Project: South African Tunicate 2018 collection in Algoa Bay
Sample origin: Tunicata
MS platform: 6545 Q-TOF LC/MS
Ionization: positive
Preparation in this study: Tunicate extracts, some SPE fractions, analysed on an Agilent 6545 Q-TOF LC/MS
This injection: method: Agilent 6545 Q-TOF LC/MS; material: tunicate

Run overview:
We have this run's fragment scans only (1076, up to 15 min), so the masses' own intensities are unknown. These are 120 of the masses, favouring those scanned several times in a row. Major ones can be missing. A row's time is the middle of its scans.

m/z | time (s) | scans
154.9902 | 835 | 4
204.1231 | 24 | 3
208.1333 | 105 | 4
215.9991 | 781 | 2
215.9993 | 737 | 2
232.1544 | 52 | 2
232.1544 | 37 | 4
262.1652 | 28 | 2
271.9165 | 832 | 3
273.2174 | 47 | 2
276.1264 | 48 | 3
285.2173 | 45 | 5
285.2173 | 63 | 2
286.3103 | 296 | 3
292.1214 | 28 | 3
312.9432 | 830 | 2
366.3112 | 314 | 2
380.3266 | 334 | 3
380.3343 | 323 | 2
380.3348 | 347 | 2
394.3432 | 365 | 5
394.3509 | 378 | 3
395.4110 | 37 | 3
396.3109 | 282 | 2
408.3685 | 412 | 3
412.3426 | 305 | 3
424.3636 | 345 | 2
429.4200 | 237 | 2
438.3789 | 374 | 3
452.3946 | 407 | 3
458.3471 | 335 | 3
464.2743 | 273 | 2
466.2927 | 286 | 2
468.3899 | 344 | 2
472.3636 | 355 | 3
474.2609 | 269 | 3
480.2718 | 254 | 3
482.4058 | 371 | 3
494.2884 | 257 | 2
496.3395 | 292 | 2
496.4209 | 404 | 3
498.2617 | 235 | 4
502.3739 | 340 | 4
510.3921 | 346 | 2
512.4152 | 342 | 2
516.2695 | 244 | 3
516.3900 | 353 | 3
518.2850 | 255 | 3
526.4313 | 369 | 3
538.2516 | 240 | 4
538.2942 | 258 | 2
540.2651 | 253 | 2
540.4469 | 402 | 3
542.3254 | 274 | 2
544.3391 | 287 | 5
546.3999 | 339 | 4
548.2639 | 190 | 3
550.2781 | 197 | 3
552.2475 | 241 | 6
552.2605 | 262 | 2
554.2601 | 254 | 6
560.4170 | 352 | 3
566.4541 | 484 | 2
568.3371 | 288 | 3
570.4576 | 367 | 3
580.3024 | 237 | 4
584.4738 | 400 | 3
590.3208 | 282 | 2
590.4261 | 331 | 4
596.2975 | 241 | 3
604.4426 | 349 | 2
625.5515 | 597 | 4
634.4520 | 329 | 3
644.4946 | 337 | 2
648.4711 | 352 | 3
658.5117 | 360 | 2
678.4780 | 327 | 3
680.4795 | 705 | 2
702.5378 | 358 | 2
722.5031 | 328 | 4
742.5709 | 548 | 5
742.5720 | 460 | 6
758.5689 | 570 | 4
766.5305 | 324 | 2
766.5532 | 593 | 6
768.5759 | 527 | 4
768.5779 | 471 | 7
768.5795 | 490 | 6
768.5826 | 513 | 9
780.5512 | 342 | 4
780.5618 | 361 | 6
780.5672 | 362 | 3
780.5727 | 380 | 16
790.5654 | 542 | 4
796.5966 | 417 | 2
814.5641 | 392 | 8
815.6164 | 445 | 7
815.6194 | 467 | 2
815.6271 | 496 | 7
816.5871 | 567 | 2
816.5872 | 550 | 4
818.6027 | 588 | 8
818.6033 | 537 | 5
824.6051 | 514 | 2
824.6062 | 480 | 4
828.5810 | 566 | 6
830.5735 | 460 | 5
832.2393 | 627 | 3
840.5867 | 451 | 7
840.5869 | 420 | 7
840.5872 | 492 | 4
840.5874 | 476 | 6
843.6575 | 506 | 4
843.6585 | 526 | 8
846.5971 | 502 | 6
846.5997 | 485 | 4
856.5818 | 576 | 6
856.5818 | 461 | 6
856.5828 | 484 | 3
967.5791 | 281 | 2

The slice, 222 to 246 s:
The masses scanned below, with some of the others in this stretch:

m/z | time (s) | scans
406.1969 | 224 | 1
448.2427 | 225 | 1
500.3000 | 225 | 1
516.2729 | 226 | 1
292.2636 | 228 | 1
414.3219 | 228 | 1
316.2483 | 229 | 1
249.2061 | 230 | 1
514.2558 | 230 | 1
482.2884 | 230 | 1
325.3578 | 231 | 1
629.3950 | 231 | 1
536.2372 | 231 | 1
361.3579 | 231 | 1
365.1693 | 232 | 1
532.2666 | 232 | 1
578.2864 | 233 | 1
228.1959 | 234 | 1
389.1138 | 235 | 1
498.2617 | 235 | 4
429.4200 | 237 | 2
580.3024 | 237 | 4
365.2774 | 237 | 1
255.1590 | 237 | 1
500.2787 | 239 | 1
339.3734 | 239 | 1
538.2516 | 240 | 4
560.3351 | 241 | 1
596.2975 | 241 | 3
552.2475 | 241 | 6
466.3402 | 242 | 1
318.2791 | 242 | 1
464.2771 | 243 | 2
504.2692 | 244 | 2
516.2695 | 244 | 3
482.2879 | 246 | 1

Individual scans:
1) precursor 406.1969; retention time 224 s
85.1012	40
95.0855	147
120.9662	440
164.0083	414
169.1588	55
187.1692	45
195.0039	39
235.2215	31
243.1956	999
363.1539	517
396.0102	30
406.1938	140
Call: Likely the lipid LPE 11:0 (C16H34NO7P, [M+Na]+).
Fragment ions:
m/z 406.1938 C16H34NNaO7P+ (precursor)
m/z 363.1539 C14H29NaO7P+ (loss of C2H5N)
m/z 243.1956 C14H27O3+
m/z 187.1692 C11H23O2+
m/z 169.1588 C11H21O+
m/z 164.0083 C2H8NNaO4P+
m/z 95.0855 C7H11+

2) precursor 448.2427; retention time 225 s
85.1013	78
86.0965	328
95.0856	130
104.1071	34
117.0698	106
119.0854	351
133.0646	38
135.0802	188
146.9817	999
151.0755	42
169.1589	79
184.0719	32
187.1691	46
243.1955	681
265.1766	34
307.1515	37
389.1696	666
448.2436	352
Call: Likely the lipid LPC 11:0 (C19H40NO7P, [M+Na]+).
Fragment ions:
m/z 448.2436 C19H40NNaO7P+ (precursor)
m/z 389.1696 C16H31NaO7P+ (loss of C3H9N)
m/z 243.1955 C14H27O3+
m/z 187.1691 C11H23O2+
m/z 169.1589 C11H21O+
m/z 151.0755 C9H11O2+
m/z 146.9817 C2H5NaO4P+
m/z 135.0802 C9H11O+
m/z 119.0854 C9H11+
m/z 117.0698 C9H9+
m/z 95.0856 C7H11+
m/z 86.0965 C5H12N+
m/z 85.1013 C6H13+

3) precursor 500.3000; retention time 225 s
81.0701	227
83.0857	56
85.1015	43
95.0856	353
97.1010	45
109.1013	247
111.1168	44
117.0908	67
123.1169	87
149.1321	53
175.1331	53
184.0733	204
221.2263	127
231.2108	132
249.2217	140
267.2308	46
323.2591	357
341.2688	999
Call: Tentative formulas, best first: C29H42NO6+ 0.62; C22H47NO9P+ 0.09. If C29H42NO6+: assigned product ions: 341.2688 C20H37O4+, 323.2591 C20H35O3+, 267.2308 C17H31O2+, 249.2217 C17H29O+, 231.2108 C17H27+, 221.2263 C16H29+, 175.1331 C9H19O3+, 149.1321 C11H17+, 123.1169 C9H15+, 117.0908 C6H13O2+, 111.1168 C8H15+, 109.1013 C8H13+, 97.1010 C7H13+, 95.0856 C7H11+, 85.1015 C6H13+, 83.0857 C6H11+, 81.0701 C6H9+.

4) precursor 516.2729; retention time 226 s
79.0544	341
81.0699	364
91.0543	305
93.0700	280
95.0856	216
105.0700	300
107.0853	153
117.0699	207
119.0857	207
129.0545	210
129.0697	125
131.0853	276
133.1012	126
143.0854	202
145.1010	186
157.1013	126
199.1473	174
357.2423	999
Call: Ion formula C25H43NO8P+; adduct and structure open. This ion alone may not settle the call.
Fragment ions:
m/z 357.2423 C23H33O3+
m/z 199.1473 C15H19+
m/z 157.1013 C12H13+
m/z 145.1010 C11H13+
m/z 143.0854 C11H11+
m/z 133.1012 C10H13+
m/z 131.0853 C10H11+
m/z 129.0697 C10H9+
m/z 129.0545 C6H9O3+
m/z 119.0857 C9H11+
m/z 117.0699 C9H9+
m/z 107.0853 C8H11+
m/z 105.0700 C8H9+
m/z 95.0856 C7H11+
m/z 93.0700 C7H9+
m/z 91.0543 C7H7+
m/z 81.0699 C6H9+
m/z 79.0544 C6H7+

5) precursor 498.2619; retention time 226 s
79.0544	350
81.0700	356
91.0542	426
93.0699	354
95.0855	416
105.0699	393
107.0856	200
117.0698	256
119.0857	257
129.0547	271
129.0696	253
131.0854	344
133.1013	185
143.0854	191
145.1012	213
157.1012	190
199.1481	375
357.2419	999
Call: Tentative composition C25H41NO7P+.
Fragment ions:
m/z 357.2419 C23H33O3+
m/z 199.1481 C15H19+
m/z 157.1012 C12H13+
m/z 145.1012 C11H13+
m/z 143.0854 C11H11+
m/z 133.1013 C10H13+
m/z 131.0854 C10H11+
m/z 129.0696 C10H9+
m/z 129.0547 C6H9O3+
m/z 119.0857 C9H11+
m/z 117.0698 C9H9+
m/z 107.0856 C8H11+
m/z 105.0699 C8H9+
m/z 95.0855 C7H11+
m/z 93.0699 C7H9+
m/z 91.0542 C7H7+
m/z 81.0700 C6H9+
m/z 79.0544 C6H7+

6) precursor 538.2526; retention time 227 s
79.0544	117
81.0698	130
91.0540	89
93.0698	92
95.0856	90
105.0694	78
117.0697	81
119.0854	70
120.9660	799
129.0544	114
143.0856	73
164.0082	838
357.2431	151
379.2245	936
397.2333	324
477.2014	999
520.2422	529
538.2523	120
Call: Likely the lipid PE 20:4 (C25H42NO8P, [M+Na]+).
Fragment ions:
m/z 538.2523 C25H42NNaO8P+ (precursor)
m/z 520.2422 C25H40NNaO7P+ (loss of H2O)
m/z 477.2014 C23H35NaO7P+ (loss of C2H7NO)
m/z 397.2333 C23H34NaO4+
m/z 357.2431 C23H33O3+
m/z 164.0082 C2H8NNaO4P+
m/z 143.0856 C11H11+
m/z 129.0544 C6H9O3+
m/z 119.0854 C9H11+
m/z 117.0697 C9H9+
m/z 105.0694 C8H9+
m/z 95.0856 C7H11+
m/z 93.0698 C7H9+
m/z 91.0540 C7H7+
m/z 81.0698 C6H9+
m/z 79.0544 C6H7+

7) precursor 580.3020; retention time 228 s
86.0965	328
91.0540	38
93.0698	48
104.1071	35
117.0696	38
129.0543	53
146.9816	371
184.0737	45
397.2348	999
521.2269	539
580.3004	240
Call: Tentatively the lipid LPC 20:5;O (C28H48NO8P, [M+Na]+).
Fragment ions:
m/z 580.3004 C28H48NNaO8P+ (precursor)
m/z 521.2269 C25H39NaO8P+ (loss of C3H9N)
m/z 146.9816 C2H5NaO4P+
m/z 129.0543 C6H9O3+
m/z 93.0698 C7H9+
m/z 86.0965 C5H12N+

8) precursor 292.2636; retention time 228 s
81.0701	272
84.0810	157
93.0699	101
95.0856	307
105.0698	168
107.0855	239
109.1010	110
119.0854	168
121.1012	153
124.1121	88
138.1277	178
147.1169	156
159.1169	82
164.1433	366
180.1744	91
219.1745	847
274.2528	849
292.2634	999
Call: C19H34NO+; most likely C19H33NO as [M+H]+. No structure assigned.
Fragment ions:
m/z 292.2634 C19H34NO+ (precursor)
m/z 274.2528 C19H32N+ (loss of H2O)
m/z 219.1745 C15H23O+ (loss of C4H11N)
m/z 180.1744 C12H22N+
m/z 164.1433 C11H18N+
m/z 159.1169 C12H15+
m/z 147.1169 C11H15+
m/z 138.1277 C9H16N+
m/z 124.1121 C8H14N+
m/z 121.1012 C9H13+
m/z 119.0854 C9H11+
m/z 109.1010 C8H13+
m/z 107.0855 C8H11+
m/z 105.0698 C8H9+
m/z 95.0856 C7H11+
m/z 93.0699 C7H9+
m/z 84.0810 C5H10N+
m/z 81.0701 C6H9+

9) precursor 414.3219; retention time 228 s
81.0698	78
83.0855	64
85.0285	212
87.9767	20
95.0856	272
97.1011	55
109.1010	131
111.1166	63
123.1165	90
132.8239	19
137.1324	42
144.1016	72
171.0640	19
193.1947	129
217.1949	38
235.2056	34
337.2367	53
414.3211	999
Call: acylcarnitine; CAR 16:1;O; C23H43NO5; [M+H]+.
Fragment ions:
m/z 414.3211 C23H44NO5+ (precursor)
m/z 337.2367 C20H33O4+
m/z 235.2056 C16H27O+
m/z 217.1949 C16H25+
m/z 193.1947 C14H25+
m/z 144.1016 C7H14NO2+
m/z 137.1324 C10H17+
m/z 123.1165 C9H15+
m/z 111.1166 C8H15+
m/z 109.1010 C8H13+
m/z 97.1011 C7H13+
m/z 95.0856 C7H11+
m/z 85.0285 C4H5O2+
m/z 83.0855 C6H11+
m/z 81.0698 C6H9+

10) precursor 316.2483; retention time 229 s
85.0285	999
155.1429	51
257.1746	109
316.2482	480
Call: Lipid: CAR 10:0 (C17H33NO4, [M+H]+). The spectrum gives chain length, not branching or attachment site.
Fragment ions:
m/z 316.2482 C17H34NO4+ (precursor)
m/z 257.1746 C14H25O4+ (loss of C3H9N)
m/z 155.1429 C10H19O+
m/z 85.0285 C4H5O2+

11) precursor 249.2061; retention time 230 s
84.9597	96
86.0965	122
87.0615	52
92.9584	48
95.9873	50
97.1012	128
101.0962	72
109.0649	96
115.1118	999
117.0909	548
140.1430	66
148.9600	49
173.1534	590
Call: By mass alone: 140.1430 C9H18N+, 115.1118 C7H15O+, 101.0962 C6H13O+, 86.0965 C5H12N+.

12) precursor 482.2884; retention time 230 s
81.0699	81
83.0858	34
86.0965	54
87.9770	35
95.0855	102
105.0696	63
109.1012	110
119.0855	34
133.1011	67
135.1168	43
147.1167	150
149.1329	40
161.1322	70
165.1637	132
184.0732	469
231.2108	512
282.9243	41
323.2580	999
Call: Tentative formulas, best first: C22H45NO8P+ 0.53; C29H40NO5+ 0.19. Top candidate: [M+H]+ of C22H44NO8P. If C22H45NO8P+: assigned product ions: 323.2580 C20H35O3+, 231.2108 C17H27+, 165.1637 C12H21+, 161.1322 C12H17+, 149.1329 C11H17+, 147.1167 C11H15+, 135.1168 C10H15+, 133.1011 C10H13+, 109.1012 C8H13+, 105.0696 C8H9+, 95.0855 C7H11+, 86.0965 C5H12N+, 81.0699 C6H9+.

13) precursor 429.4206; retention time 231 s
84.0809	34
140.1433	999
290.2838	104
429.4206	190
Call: C29H53N2+; most likely C29H52N2 as [M+H]+. No structure assigned.
Possible structures for C29H52N2 [M+H]+ (probability):
CC(C)=CCNCCCCN(CC=C(C)C)CC1C(C)=CCC2C(C)(C)CCCC12C, p=0.43
something else, p=0.57
Fragment ions:
m/z 429.4206 C29H53N2+ (precursor)
m/z 290.2838 C20H36N+
m/z 140.1433 C9H18N+

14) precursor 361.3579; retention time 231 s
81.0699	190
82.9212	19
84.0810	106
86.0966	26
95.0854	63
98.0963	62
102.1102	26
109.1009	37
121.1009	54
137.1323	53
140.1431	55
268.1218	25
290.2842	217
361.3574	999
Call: Ion formula C24H45N2+; adduct and structure open.
Fragment ions:
m/z 361.3574 C24H45N2+ (precursor)
m/z 290.2842 C20H36N+ (loss of C4H9N)
m/z 140.1431 C9H18N+
m/z 137.1323 C10H17+
m/z 121.1009 C9H13+
m/z 109.1009 C8H13+
m/z 98.0963 C6H12N+
m/z 95.0854 C7H11+
m/z 86.0966 C5H12N+
m/z 84.0810 C5H10N+
m/z 81.0699 C6H9+

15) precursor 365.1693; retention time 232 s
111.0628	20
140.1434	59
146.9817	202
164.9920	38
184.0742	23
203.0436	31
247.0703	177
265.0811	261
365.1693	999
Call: Likely bis(2-butoxyethyl) 2-hydroxyethyl phosphate, CCCCOCCOP(=O)(OCCO)OCCOCCCC (C14H31O7P, [M+Na]+).
Possible structures for C14H31O7P [M+Na]+ (probability):
bis(2-butoxyethyl) 2-hydroxyethyl phosphate, CCCCOCCOP(=O)(OCCO)OCCOCCCC, p=0.73
something else, p=0.27
Fragment ions:
m/z 365.1693 C14H31NaO7P+ (precursor)
m/z 265.0811 C8H19NaO6P+
m/z 247.0703 C8H17NaO5P+
m/z 203.0436 C6H13NaO4P+
m/z 164.9920 C2H7NaO5P+
m/z 146.9817 C2H5NaO4P+

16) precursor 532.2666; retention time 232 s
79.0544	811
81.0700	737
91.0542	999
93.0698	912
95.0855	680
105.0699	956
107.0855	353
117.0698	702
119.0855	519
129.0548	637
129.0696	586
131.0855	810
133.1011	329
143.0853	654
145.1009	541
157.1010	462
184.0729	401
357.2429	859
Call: Tentative formulas, best first: C25H43NO9P+ 0.50. Top candidate: [M+H]+ of C25H42NO9P. If C25H43NO9P+: fragments: 357.2429 C23H33O3+, 157.1010 C12H13+, 145.1009 C11H13+, 143.0853 C11H11+, 133.1011 C10H13+, 131.0855 C10H11+, 129.0696 C10H9+, 129.0548 C6H9O3+, 119.0855 C9H11+, 117.0698 C9H9+, 107.0855 C8H11+, 105.0699 C8H9+, 95.0855 C7H11+, 93.0698 C7H9+, 91.0542 C7H7+, 81.0700 C6H9+, 79.0544 C6H7+.

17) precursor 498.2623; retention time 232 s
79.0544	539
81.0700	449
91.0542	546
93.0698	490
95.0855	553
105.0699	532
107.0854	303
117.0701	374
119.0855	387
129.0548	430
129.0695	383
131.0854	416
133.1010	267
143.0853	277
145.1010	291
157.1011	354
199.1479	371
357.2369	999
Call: Tentative composition C25H41NO7P+.
Fragment ions:
m/z 199.1479 C15H19+
m/z 157.1011 C12H13+
m/z 145.1010 C11H13+
m/z 143.0853 C11H11+
m/z 133.1010 C10H13+
m/z 131.0854 C10H11+
m/z 129.0695 C10H9+
m/z 129.0548 C6H9O3+
m/z 119.0855 C9H11+
m/z 117.0701 C9H9+
m/z 107.0854 C8H11+
m/z 105.0699 C8H9+
m/z 95.0855 C7H11+
m/z 93.0698 C7H9+
m/z 91.0542 C7H7+
m/z 81.0700 C6H9+
m/z 79.0544 C6H7+

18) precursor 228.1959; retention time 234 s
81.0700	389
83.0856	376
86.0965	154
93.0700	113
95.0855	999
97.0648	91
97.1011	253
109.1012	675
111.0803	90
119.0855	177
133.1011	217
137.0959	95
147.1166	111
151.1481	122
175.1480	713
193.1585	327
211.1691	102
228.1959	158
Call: Ion formula C13H26NO2+; adduct and structure open.
Fragment ions:
m/z 228.1959 C13H26NO2+ (precursor)
m/z 211.1691 C13H23O2+ (loss of NH3)
m/z 193.1585 C13H21O+ (loss of H2O + NH3)
m/z 175.1480 C13H19+ (loss of 2 H2O + NH3)
m/z 151.1481 C11H19+ (loss of C2H7NO2)
m/z 147.1166 C11H15+
m/z 133.1011 C10H13+
m/z 119.0855 C9H11+
m/z 111.0803 C7H11O+
m/z 109.1012 C8H13+
m/z 97.1011 C7H13+
m/z 97.0648 C6H9O+
m/z 95.0855 C7H11+
m/z 93.0700 C7H9+
m/z 86.0965 C5H12N+
m/z 83.0856 C6H11+
m/z 81.0700 C6H9+

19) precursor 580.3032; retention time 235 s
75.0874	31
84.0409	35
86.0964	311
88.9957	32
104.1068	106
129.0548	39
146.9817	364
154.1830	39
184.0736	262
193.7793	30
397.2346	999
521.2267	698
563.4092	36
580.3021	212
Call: Tentatively the lipid LPC 20:5;O (C28H48NO8P, [M+Na]+).
Fragment ions:
m/z 580.3021 C28H48NNaO8P+ (precursor)
m/z 521.2267 C25H39NaO8P+ (loss of C3H9N)
m/z 146.9817 C2H5NaO4P+
m/z 104.1068 C5H14NO+
m/z 86.0964 C5H12N+

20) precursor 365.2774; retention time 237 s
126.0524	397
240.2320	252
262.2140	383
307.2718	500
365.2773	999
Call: [M+Na]+ of C19H38N2O3: Lauramidopropyl betaine, CCCCCCCCCCCC(=O)NCCC[N+](C)(C)CC(=O)[O-], or an isomer much like it.
Fragment ions:
m/z 365.2773 C19H38N2NaO3+ (precursor)
m/z 307.2718 C17H36N2NaO+ (loss of C2H2O2)
m/z 262.2140 C15H29NNaO+
m/z 240.2320 C15H30NO+
m/z 126.0524 C4H9NNaO2+

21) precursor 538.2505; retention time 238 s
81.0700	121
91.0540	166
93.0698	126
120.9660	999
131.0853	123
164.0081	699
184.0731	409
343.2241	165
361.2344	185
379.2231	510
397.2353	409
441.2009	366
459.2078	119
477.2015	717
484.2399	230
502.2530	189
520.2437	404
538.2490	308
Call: Ion formula C25H42NNaO8P+; adduct and structure open. Class: Glycerophospholipids.
Fragment ions:
m/z 538.2490 C25H42NNaO8P+ (precursor)
m/z 520.2437 C25H40NNaO7P+ (loss of H2O)
m/z 477.2015 C23H35NaO7P+ (loss of C2H7NO)
m/z 361.2344 C20H34NaO4+
m/z 164.0081 C2H8NNaO4P+
m/z 131.0853 C10H11+
m/z 93.0698 C7H9+
m/z 91.0540 C7H7+
m/z 81.0700 C6H9+

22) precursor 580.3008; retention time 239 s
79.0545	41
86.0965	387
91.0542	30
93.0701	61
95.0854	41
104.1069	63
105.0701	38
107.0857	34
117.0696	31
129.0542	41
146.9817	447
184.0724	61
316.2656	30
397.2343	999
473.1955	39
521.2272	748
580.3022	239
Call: Tentatively the lipid LPC 20:5;O (C28H48NO8P, [M+Na]+).
Fragment ions:
m/z 580.3022 C28H48NNaO8P+ (precursor)
m/z 521.2272 C25H39NaO8P+ (loss of C3H9N)
m/z 146.9817 C2H5NaO4P+
m/z 129.0542 C6H9O3+
m/z 104.1069 C5H14NO+
m/z 95.0854 C7H11+
m/z 93.0701 C7H9+
m/z 86.0965 C5H12N+
m/z 79.0545 C6H7+

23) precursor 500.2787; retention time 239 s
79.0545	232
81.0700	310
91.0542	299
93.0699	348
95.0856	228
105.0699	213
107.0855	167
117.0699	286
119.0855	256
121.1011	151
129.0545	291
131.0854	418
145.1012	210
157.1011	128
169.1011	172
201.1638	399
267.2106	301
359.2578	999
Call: Ion formula C25H43NO7P+; adduct and structure open. Class: Glycerophospholipids.
Fragment ions:
m/z 359.2578 C23H35O3+
m/z 267.2106 C20H27+
m/z 201.1638 C15H21+
m/z 169.1011 C13H13+
m/z 157.1011 C12H13+
m/z 145.1012 C11H13+
m/z 131.0854 C10H11+
m/z 129.0545 C6H9O3+
m/z 121.1011 C9H13+
m/z 119.0855 C9H11+
m/z 117.0699 C9H9+
m/z 107.0855 C8H11+
m/z 105.0699 C8H9+
m/z 95.0856 C7H11+
m/z 93.0699 C7H9+
m/z 91.0542 C7H7+
m/z 81.0700 C6H9+
m/z 79.0545 C6H7+

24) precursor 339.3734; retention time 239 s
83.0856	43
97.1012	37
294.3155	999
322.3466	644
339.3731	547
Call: C22H47N2+; most likely C22H46N2 as [M+H]+. No structure assigned.
Possible structures for C22H46N2 [M+H]+ (probability):
CCCCCCCCC=CCCCCCCCCCNCCCN (in silico), p=0.13
something else, p=0.87
Fragment ions:
m/z 339.3731 C22H47N2+ (precursor)
m/z 322.3466 C22H44N+ (loss of NH3)
m/z 294.3155 C20H40N+ (loss of C2H7N)
m/z 83.0856 C6H11+

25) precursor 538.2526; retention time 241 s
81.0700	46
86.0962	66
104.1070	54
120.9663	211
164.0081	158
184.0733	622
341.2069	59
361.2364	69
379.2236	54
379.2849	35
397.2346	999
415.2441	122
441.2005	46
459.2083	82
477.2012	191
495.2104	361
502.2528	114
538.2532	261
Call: Ion formula C25H42NNaO8P+; adduct and structure open. Class: Glycerophospholipids. A better scan would help confirm this.
Fragment ions:
m/z 538.2532 C25H42NNaO8P+ (precursor)
m/z 495.2104 C23H37NaO8P+ (loss of C2H5N)
m/z 477.2012 C23H35NaO7P+ (loss of C2H7NO)
m/z 441.2005 C20H35NaO7P+ (loss of C5H7NO)
m/z 397.2346 C23H34NaO4+
m/z 164.0081 C2H8NNaO4P+
m/z 104.1070 C5H14NO+
m/z 86.0962 C5H12N+
m/z 81.0700 C6H9+

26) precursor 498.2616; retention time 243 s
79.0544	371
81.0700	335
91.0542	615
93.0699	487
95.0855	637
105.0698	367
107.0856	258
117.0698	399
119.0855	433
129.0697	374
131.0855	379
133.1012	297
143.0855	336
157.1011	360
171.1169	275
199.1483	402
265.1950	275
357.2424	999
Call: Fragments are those of a lysophosphatidylethanolamine. Mass fits LPE 20:6, C25H40NO7P, as [M+H]+.
Fragment ions:
m/z 357.2424 C23H33O3+
m/z 265.1950 C20H25+
m/z 199.1483 C15H19+
m/z 171.1169 C13H15+
m/z 157.1011 C12H13+
m/z 143.0855 C11H11+
m/z 133.1012 C10H13+
m/z 131.0855 C10H11+
m/z 129.0697 C10H9+
m/z 119.0855 C9H11+
m/z 117.0698 C9H9+
m/z 107.0856 C8H11+
m/z 105.0698 C8H9+
m/z 95.0855 C7H11+
m/z 93.0699 C7H9+
m/z 91.0542 C7H7+
m/z 81.0700 C6H9+
m/z 79.0544 C6H7+

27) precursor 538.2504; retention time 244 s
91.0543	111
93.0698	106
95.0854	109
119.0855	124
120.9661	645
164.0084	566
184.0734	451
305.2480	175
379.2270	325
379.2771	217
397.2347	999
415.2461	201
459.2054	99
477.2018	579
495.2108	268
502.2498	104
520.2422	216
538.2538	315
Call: Ion formula C25H42NNaO8P+; adduct and structure open.
Fragment ions:
m/z 538.2538 C25H42NNaO8P+ (precursor)
m/z 520.2422 C25H40NNaO7P+ (loss of H2O)
m/z 495.2108 C23H37NaO8P+ (loss of C2H5N)
m/z 477.2018 C23H35NaO7P+ (loss of C2H7NO)
m/z 379.2270 C21H34NO3P+•
m/z 305.2480 C20H33O2+
m/z 164.0084 C2H8NNaO4P+
m/z 119.0855 C9H11+
m/z 95.0854 C7H11+
m/z 93.0698 C7H9+
m/z 91.0543 C7H7+

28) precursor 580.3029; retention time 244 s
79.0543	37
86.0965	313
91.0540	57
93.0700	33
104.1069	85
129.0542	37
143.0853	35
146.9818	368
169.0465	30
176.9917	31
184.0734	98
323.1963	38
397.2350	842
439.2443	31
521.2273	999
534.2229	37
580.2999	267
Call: Tentatively the lipid LPC 20:5;O (C28H48NO8P, [M+Na]+).
Fragment ions:
m/z 580.2999 C28H48NNaO8P+ (precursor)
m/z 521.2273 C25H39NaO8P+ (loss of C3H9N)
m/z 146.9818 C2H5NaO4P+
m/z 104.1069 C5H14NO+
m/z 91.0540 C7H7+
m/z 86.0965 C5H12N+

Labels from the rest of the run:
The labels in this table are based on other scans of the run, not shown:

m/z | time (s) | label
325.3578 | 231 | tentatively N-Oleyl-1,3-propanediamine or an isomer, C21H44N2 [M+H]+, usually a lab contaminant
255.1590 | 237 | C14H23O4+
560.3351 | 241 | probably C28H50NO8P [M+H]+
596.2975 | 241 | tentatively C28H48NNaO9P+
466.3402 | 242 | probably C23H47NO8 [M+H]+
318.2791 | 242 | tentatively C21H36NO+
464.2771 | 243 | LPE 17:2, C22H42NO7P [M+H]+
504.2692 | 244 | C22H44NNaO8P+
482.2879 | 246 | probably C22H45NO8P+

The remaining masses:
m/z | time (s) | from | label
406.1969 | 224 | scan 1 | likely LPE 11:0, C16H34NO7P [M+Na]+
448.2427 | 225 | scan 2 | likely LPC 11:0, C19H40NO7P [M+Na]+
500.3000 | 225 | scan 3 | not assigned
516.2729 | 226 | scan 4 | probably C25H43NO8P+
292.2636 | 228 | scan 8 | probably C19H33NO [M+H]+
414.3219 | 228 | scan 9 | CAR 16:1;O, C23H43NO5 [M+H]+
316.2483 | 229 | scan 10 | CAR 10:0, C17H33NO4 [M+H]+
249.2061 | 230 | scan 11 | not assigned
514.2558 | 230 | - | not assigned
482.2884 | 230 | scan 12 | not assigned
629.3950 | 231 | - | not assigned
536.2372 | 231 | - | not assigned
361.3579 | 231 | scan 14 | C24H45N2+
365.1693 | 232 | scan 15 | likely bis(2-butoxyethyl) 2-hydroxyethyl phosphate, C14H31O7P [M+Na]+, usually a lab contaminant
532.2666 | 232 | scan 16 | not assigned
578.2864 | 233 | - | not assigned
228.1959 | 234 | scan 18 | C13H26NO2+
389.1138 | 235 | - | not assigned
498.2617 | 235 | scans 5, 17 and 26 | LPE 20:6, C25H40NO7P [M+H]+
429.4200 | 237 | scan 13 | probably C29H52N2 [M+H]+
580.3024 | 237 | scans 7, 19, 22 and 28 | tentatively LPC 20:5;O, C28H48NO8P [M+Na]+
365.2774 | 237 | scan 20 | Lauramidopropyl betaine or an isomer, C19H38N2O3 [M+Na]+, usually a lab contaminant
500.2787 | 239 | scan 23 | C25H43NO7P+
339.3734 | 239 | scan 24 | probably C22H46N2 [M+H]+
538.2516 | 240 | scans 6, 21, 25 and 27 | likely PE 20:4, C25H42NO8P [M+Na]+
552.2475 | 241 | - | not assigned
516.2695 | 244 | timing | probably [M+H]+ of the molecule that gives 538.2516 (likely PE 20:4)

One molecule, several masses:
- At 240 s, 2 masses probably come from one molecule, likely PE 20:4 (C25H42NO8P): 538.2516 [M+Na]+ and 516.2695 [M+H]+.